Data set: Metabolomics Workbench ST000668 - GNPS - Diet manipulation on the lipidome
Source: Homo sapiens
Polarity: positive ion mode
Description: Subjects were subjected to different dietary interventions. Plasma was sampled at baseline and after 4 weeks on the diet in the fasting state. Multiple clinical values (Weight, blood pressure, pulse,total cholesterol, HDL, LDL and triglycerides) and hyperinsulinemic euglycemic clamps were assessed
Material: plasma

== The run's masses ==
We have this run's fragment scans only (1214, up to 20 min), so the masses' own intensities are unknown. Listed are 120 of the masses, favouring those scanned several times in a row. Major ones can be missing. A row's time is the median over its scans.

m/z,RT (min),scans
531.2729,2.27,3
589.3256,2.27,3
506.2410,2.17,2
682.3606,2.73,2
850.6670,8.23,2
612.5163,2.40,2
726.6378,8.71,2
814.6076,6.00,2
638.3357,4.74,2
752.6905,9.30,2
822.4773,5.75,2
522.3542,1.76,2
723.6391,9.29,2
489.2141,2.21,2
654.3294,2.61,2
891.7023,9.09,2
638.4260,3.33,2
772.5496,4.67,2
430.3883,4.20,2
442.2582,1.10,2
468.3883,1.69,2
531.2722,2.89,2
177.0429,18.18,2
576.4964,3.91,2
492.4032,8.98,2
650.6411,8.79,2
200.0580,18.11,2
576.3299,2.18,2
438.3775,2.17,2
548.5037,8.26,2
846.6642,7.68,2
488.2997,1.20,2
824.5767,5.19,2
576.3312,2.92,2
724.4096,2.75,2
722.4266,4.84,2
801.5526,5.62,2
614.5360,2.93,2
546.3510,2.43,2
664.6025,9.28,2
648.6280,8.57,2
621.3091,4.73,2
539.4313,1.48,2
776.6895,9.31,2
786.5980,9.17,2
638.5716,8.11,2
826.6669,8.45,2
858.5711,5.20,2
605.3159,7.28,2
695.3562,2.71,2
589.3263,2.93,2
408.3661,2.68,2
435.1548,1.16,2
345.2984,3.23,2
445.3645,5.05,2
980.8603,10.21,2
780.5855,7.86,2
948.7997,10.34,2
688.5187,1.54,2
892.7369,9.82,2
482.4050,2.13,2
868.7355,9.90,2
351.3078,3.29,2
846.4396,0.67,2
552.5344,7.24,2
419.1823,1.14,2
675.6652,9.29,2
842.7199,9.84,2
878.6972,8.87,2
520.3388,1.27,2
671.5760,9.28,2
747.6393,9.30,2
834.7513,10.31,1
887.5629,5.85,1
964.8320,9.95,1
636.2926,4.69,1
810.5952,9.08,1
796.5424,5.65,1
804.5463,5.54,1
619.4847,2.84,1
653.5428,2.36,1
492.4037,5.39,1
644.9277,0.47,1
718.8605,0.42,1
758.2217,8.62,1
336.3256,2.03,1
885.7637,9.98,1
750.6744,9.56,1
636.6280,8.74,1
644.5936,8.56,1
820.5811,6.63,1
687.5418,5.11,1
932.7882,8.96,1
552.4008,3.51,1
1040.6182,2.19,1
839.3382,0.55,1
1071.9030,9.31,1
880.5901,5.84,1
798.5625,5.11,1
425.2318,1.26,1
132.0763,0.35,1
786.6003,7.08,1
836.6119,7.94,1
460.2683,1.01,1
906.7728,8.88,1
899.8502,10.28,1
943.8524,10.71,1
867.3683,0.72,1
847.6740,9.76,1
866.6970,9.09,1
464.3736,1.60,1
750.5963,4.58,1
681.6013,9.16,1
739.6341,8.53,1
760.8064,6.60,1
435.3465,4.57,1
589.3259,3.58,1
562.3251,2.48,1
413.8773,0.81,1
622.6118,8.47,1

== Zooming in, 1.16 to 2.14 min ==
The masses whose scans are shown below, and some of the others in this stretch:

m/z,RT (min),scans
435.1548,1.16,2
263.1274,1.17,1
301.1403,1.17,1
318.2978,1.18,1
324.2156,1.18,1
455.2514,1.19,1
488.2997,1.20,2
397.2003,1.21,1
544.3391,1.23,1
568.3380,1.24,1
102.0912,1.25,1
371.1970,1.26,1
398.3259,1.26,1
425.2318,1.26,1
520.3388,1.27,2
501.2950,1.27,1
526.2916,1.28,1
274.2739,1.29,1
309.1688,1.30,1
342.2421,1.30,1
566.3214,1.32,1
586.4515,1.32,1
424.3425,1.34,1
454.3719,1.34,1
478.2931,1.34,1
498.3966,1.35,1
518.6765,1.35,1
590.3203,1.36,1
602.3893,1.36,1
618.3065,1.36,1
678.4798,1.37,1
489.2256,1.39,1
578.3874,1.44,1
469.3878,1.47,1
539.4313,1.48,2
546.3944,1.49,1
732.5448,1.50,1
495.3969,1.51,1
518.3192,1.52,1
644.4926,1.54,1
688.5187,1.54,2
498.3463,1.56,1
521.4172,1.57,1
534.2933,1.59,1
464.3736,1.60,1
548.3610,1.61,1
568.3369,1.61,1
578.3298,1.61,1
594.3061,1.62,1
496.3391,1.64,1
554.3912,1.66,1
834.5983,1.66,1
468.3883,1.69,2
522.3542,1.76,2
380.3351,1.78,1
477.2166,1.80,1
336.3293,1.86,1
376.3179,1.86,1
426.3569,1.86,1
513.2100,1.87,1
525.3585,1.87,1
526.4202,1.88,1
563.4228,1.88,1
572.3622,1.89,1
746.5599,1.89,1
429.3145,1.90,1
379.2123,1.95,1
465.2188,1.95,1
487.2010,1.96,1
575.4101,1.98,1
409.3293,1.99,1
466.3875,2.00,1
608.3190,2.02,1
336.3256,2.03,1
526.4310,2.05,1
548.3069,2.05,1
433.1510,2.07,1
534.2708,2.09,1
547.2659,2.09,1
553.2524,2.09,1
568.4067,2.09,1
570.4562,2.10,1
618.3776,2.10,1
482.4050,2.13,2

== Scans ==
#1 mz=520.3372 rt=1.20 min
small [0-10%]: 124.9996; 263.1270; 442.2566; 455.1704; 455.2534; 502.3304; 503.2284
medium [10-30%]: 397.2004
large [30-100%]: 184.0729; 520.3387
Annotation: Likely the lipid LPC 18:2 (C26H50NO7P, [M+H]+). (p = 0.72).
Peaks: 184.0729 = C5H15NO4P+ | 520.3387 = precursor

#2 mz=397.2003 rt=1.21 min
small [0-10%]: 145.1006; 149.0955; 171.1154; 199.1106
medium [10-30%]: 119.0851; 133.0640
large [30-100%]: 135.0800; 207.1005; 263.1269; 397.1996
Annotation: Best ion formula, uncertain: C24H29O5+. (p = 0.58).
Candidates for C24H30O6 [M+H-H2O]+, with the chance of each: Dimethyldibenzylidene sorbitol, Cc1ccc(C2OC3COC(c4ccc(C)c(C)c4)OC3C(C(O)CO)O2)cc1C (0.10) | Cc1cc(C)cc(C2OC3COC(c4cc(C)cc(C)c4)OC3C(C(O)CO)O2)c1 (0.03) | none of these (0.87)
Peaks: 119.0851 = C9H11+ | 133.0640 = C9H9O+ | 135.0800 = C9H11O+ | 145.1006 = C11H13+ | 149.0955 = C10H13O+ | 199.1106 = C14H15O+ (C10H14O4 lost) | 207.1005 = C12H15O3+ (C12H14O2 lost) | 263.1269 = C15H19O4+ (C9H10O lost) | 397.1996 = precursor

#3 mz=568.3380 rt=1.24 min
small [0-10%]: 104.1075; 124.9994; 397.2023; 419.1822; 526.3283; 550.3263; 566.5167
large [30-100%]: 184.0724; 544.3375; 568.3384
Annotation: Lipid: LPC 22:6 (C30H50NO7P, [M+H]+).
Peaks: 184.0724 = C5H15NO4P+ | 526.3283 = C28H49NO6P+ (C2H2O lost) | 550.3263 = C30H49NO6P+ (H2O lost) | 568.3384 = precursor

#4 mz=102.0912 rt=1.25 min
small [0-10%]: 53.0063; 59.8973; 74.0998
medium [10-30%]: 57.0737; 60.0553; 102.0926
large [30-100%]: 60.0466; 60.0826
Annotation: Best ion formula, uncertain: C5H12NO+. Some main peaks are unassigned, so the spectrum may be mixed.

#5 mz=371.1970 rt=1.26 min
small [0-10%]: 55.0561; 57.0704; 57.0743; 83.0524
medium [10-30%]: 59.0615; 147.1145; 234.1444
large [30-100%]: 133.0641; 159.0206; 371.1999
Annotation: By mass alone: 59.0615 C2H7N2+, 57.0704 C4H9+. No formula scored well. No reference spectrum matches.

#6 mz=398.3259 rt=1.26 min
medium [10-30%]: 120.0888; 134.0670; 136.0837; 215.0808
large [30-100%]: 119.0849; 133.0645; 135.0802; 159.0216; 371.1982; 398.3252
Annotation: By mass alone: 119.0849 C9H11+. No formula scored well. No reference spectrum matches.

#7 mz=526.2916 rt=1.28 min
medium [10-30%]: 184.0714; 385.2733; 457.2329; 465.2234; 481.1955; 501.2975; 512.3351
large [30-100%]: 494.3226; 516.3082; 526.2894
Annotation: The ion is C27H45NO7P+. This scan alone may not settle the call. Some main peaks are unassigned, so the spectrum may be mixed.

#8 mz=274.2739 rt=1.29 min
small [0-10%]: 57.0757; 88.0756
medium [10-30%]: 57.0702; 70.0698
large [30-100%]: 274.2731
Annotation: The ion is C16H36NO2+. May be an in-source fragment.

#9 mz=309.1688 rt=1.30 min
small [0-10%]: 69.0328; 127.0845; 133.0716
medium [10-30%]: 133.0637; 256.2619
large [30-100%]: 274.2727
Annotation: Best ion formula, uncertain: C17H25O5+. This scan alone may not settle the call. Some main peaks are unassigned, so the spectrum may be mixed.

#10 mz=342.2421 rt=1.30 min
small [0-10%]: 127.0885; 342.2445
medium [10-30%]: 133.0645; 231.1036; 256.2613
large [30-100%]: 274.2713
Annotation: Best ion formula, uncertain: C22H32NO2+. Some main peaks are unassigned, so the spectrum may be mixed.

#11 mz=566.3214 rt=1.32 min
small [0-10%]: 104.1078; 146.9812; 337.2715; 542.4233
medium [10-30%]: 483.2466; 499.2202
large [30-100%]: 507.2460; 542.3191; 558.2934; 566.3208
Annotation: The ion is C28H50NNaO7P+.

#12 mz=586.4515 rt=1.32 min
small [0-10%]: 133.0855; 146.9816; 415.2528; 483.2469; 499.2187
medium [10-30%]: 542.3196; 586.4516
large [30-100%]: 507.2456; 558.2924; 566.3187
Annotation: Best ion formula, uncertain: C29H64NO10+. This scan alone may not settle the call. Some main peaks are unassigned, so the spectrum may be mixed.

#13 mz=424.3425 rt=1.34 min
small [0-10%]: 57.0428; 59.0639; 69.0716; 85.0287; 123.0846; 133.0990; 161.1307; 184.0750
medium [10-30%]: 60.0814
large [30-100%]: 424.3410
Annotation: By mass alone: 85.0287 C4H5O2+, 60.0814 C3H10N+. Often a marker: 85.0287 (the acylcarnitine marker); isomers are possible. No formula scored well. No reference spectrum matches.

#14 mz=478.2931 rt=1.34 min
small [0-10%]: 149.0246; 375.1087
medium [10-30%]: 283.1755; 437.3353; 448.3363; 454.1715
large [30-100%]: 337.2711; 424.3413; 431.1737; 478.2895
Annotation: [M+H]+ of LPE 18:2, C23H44NO7P (rule-based lipid annotation). The chain is known only by its carbons and double bonds.

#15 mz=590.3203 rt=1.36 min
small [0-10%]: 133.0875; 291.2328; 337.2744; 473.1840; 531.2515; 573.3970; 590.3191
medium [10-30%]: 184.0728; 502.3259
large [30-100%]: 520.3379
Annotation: Best ion formula, uncertain: C30H50NNaO7P+. This scan alone may not settle the call.

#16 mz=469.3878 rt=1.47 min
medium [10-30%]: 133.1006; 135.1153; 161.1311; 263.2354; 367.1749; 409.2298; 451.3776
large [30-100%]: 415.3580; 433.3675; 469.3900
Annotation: Best ion formula, uncertain: C28H53O5+. (p = 0.80).
Peaks: 133.1006 = C10H13+ | 263.2354 = C18H31O+ | 415.3580 = C28H47O2+ (3 H2O lost) | 433.3675 = C28H49O3+ (2 H2O lost) | 451.3776 = C28H51O4+ (H2O lost) | 469.3900 = precursor

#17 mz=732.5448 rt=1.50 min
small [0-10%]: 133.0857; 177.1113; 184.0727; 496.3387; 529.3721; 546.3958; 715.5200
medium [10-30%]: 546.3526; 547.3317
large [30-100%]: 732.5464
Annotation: Likely formula C36H74O13 ([M+NH4]+, ion C36H78NO13+).

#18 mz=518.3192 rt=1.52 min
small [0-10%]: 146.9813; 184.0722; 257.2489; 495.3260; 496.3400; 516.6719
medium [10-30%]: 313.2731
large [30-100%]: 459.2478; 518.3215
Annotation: Tentatively the lipid LPC 16:0 (C24H50NO7P, [M+Na]+). (p = 0.63).
Peaks: 146.9813 = C2H5NaO4P+ | 313.2731 = C19H37O3+ | 459.2478 = C21H41NaO7P+ (C3H9N lost) | 518.3215 = precursor

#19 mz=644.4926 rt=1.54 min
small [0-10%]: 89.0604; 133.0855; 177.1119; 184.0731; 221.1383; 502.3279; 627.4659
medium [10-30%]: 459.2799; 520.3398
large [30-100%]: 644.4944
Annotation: Likely formula C32H66O11 ([M+NH4]+, ion C32H70NO11+). (p = 0.89). Class: Organooxygen compounds.
Candidates for C32H66O11 [M+NH4]+, with the chance of each: CCCCCCCCCCCCOCCOCCOCCOCCOCCOCCOCCOCCOCCOCCO (0.35) | CCCCCCCCCCC(C)OCCOCCOCCOCCOCCOCCOCCOCCOCCOCCO (in silico) (0.03) | none of these (0.62)
Peaks: 89.0604 = C4H9O2+ | 133.0855 = C6H13O3+ | 177.1119 = C8H17O4+ | 221.1383 = C10H21O5+ | 459.2799 = C20H43O11+ (C12H27N lost) | 627.4659 = C32H67O11+ (NH3 lost) | 644.4944 = precursor

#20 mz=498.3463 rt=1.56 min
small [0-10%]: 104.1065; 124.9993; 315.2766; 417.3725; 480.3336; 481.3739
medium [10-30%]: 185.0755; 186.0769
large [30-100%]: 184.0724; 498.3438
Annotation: Best ion formula, uncertain: C24H51NO7P+. (p = 0.89) Class: Glycerophospholipids. The selected precursor is its M+2 isotope peak.

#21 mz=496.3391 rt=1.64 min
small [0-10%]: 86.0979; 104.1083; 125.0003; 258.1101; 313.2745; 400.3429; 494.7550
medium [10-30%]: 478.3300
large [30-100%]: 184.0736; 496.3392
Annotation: LPC 16:0, C24H50NO7P, [M+H]+; lysophosphatidylcholine by its class-specific fragments.
Peaks: 125.0003 = C2H6O4P+ | 184.0736 = C5H15NO4P+ | 313.2745 = C19H37O3+ (C5H14NO4P lost) | 478.3300 = C24H49NO6P+ (H2O lost) | 496.3392 = precursor

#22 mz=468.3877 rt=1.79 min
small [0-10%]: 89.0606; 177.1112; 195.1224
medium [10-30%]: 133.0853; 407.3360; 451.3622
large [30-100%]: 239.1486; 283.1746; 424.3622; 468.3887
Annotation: Likely formula C24H50O7 ([M+NH4]+, ion C24H54NO7+). (p = 0.94). Class: Organooxygen compounds.
Candidates for C24H50O7 [M+NH4]+, with the chance of each: Hexaethylene glycol monododecyl ether, CCCCCCCCCCCCOCCOCCOCCOCCOCCOCCO (0.45) | CCCCCCCCCCC(C)OCCOCCOCCOCCOCCOCCO (in silico) (0.04) | CCCCCCCC(CCCC)OCCOCCOCCOCCOCCOCCO (0.03) | none of these (0.48)
Peaks: 195.1224 = C8H19O5+ | 239.1486 = C10H23O6+ | 283.1746 = C12H27O7+ (C12H27N lost) | 407.3360 = C22H47O6+ (C2H7NO lost) | 451.3622 = C24H51O7+ (NH3 lost) | 468.3887 = precursor

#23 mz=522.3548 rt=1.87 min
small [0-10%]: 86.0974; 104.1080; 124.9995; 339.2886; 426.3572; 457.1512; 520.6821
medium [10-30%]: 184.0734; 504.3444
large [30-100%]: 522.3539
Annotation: LPC 18:1, C26H52NO7P, [M+H]+; lysophosphatidylcholine by its class-specific fragments. Double-bond position and branching are not determined.
Peaks: 104.1080 = C5H14NO+ | 124.9995 = C2H6O4P+ | 184.0734 = C5H15NO4P+ | 339.2886 = C21H39O3+ (C5H14NO4P lost) | 426.3572 = C25H48NO4+ (CH5O3P lost) | 504.3444 = C26H51NO6P+ (H2O lost) | 522.3539 = precursor

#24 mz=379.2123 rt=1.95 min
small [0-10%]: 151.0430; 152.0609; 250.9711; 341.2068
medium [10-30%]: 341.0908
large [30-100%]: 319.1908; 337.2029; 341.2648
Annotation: Losses from the precursor: C2H2O to 337.2029, C2H4O2 to 319.1908. No formula scored well. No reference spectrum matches.

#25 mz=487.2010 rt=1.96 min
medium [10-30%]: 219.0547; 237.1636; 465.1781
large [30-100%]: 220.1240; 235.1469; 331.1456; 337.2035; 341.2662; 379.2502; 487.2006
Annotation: Ranked ion formulas (unconfirmed): C23H37O7P2+ 0.09. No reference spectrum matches.

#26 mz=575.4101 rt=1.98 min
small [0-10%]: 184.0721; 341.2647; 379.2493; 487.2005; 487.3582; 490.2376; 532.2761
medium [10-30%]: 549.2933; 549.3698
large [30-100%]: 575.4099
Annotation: Best ion formula, uncertain: C29H60NaO9+. Another ion of the same compound would help confirm this.

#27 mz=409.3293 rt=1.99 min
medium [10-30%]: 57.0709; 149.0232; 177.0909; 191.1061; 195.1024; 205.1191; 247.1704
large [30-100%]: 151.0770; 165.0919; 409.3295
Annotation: By mass alone: 165.0919 C10H13O2+, 57.0709 C4H9+. No formula scored well. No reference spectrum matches.

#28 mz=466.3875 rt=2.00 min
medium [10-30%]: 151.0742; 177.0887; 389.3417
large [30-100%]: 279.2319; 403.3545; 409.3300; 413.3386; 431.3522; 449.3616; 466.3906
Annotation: Best ion formula, uncertain: C28H52NO4+. (p = 0.86).
Peaks: 279.2319 = C18H31O2+ (C10H21NO2 lost) | 389.3417 = C26H45O2+ (C2H7NO2 lost) | 403.3545 = C27H47O2+ (CH5NO2 lost) | 409.3300 = C25H45O4+ (C3H7N lost) | 413.3386 = C28H45O2+ (2 H2O + NH3 lost) | 431.3522 = C28H47O3+ (H2O + NH3 lost) | 449.3616 = C28H49O4+ (NH3 lost) | 466.3906 = precursor

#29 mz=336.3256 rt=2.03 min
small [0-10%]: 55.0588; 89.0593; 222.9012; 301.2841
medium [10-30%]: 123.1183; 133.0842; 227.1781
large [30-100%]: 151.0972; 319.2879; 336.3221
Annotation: By mass alone: 89.0593 C4H9O2+. No formula scored well. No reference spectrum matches.

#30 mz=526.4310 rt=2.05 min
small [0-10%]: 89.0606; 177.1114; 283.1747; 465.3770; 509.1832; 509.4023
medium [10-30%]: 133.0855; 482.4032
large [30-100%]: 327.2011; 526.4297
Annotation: Likely formula C27H56O8 ([M+NH4]+, ion C27H60NO8+). (p = 0.90). Class: Organooxygen compounds.
Peaks: 283.1747 = C12H27O7+ | 327.2011 = C14H31O8+ (C13H29N lost) | 465.3770 = C25H53O7+ (C2H7NO lost) | 509.4023 = C27H57O8+ (NH3 lost) | 526.4297 = precursor

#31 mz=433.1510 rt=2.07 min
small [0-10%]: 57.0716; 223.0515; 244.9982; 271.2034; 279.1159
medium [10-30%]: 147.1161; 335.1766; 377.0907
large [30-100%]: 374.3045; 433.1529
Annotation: Losses from the precursor: C4H8 to 377.0907, H3PO4 to 335.1766. No formula scored well. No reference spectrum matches.

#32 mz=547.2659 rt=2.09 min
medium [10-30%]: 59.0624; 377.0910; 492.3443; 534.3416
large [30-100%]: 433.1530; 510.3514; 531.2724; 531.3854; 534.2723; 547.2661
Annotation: Best ion formula, uncertain: C25H45N2O7P2+. Another ion of the same compound would help confirm this. Some main peaks are unassigned, so the spectrum may be mixed.

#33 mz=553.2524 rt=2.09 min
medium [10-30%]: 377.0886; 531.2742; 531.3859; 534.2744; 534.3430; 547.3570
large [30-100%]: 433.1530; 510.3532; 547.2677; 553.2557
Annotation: Best ion formula, uncertain: C33H38NaO6+. Another ion of the same compound would help confirm this. Some main peaks are unassigned, so the spectrum may be mixed.

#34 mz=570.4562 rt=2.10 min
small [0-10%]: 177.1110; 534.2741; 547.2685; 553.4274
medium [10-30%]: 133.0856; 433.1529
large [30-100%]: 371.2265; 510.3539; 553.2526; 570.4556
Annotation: Likely formula C29H60O9 ([M+NH4]+, ion C29H64NO9+).

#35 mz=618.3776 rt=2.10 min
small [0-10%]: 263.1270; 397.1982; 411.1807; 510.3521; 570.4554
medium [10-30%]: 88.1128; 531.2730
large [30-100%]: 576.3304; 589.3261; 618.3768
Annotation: Losses from the precursor: C3H6 to 576.3304. By mass alone: 88.1128 C5H14N+. No formula scored well. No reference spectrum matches.

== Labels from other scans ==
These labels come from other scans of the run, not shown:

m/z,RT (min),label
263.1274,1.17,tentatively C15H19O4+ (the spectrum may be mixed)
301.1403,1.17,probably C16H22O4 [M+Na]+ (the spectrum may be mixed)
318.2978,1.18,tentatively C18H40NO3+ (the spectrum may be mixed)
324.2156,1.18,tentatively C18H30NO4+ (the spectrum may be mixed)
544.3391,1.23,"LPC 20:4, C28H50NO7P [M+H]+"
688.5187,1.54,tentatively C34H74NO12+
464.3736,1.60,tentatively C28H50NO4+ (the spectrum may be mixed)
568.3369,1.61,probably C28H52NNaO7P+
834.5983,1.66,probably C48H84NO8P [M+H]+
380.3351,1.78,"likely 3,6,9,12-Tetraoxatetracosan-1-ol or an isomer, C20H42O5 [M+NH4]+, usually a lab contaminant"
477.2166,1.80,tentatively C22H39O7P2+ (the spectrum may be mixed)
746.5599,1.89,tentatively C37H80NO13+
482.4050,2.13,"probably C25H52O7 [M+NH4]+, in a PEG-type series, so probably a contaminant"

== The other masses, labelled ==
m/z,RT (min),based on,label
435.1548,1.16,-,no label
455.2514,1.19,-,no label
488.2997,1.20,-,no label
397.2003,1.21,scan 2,tentatively C24H29O5+
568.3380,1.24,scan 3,"LPC 22:6, C30H50NO7P [M+H]+"
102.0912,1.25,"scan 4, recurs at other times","tentatively C5H12NO+ (the spectrum may be mixed) (perhaps background, or a peak's tail)"
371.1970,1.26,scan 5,no label
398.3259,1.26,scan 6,no label
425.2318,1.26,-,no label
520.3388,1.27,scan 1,"likely LPC 18:2, C26H50NO7P [M+H]+"
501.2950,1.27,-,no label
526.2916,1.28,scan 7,probably C27H45NO7P+ (the spectrum may be mixed)
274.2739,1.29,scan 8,probably C16H36NO2+
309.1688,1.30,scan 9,tentatively C17H25O5+ (the spectrum may be mixed)
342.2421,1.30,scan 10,tentatively C22H32NO2+ (the spectrum may be mixed)
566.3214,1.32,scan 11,probably C28H50NNaO7P+
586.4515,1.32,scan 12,tentatively C29H64NO10+ (the spectrum may be mixed)
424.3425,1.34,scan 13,no label
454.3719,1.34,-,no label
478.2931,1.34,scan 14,"LPE 18:2, C23H44NO7P [M+H]+"
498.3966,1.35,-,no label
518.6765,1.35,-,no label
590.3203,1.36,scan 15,tentatively C30H50NNaO7P+
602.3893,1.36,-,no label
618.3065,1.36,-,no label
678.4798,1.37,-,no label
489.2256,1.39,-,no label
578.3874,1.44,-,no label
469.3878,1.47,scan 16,tentatively C28H53O5+
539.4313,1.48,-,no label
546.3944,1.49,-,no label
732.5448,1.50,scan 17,probably C36H74O13 [M+NH4]+
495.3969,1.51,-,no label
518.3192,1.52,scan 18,"tentatively LPC 16:0, C24H50NO7P [M+Na]+"
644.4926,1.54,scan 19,probably C32H66O11 [M+NH4]+
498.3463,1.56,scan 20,perhaps an isotope peak of C24H51NO7P+
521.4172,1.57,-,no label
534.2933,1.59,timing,probably [M+K]+ of the molecule that gives 496.3391 (LPC 16:0)
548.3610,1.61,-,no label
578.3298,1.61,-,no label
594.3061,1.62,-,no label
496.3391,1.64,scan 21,"LPC 16:0, C24H50NO7P [M+H]+"
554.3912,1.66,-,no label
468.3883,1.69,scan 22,probably C24H50O7 [M+NH4]+
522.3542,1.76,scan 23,"LPC 18:1, C26H52NO7P [M+H]+"
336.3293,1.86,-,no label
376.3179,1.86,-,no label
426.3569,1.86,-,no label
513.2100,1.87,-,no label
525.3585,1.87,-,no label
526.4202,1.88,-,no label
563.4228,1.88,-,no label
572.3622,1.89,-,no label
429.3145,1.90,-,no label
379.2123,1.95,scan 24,no label
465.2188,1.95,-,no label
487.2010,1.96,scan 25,no label
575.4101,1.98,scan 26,tentatively C29H60NaO9+
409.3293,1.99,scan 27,no label
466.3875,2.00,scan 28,tentatively C28H52NO4+
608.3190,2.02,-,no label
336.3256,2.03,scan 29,no label
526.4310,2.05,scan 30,"probably C27H56O8 [M+NH4]+, in a PEG-type series, so probably a contaminant"
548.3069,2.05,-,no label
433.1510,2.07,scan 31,no label
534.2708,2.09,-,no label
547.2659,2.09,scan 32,tentatively C25H45N2O7P2+ (the spectrum may be mixed)
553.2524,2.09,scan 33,tentatively C33H38NaO6+ (the spectrum may be mixed)
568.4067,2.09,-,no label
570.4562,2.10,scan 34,"probably C29H60O9 [M+NH4]+, in a PEG-type series, so probably a contaminant"
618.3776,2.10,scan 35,no label

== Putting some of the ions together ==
- At 1.64 min, 2 masses probably come from one molecule, LPC 16:0 (C24H50NO7P): 496.3391 [M+H]+ and 534.2933 [M+K]+.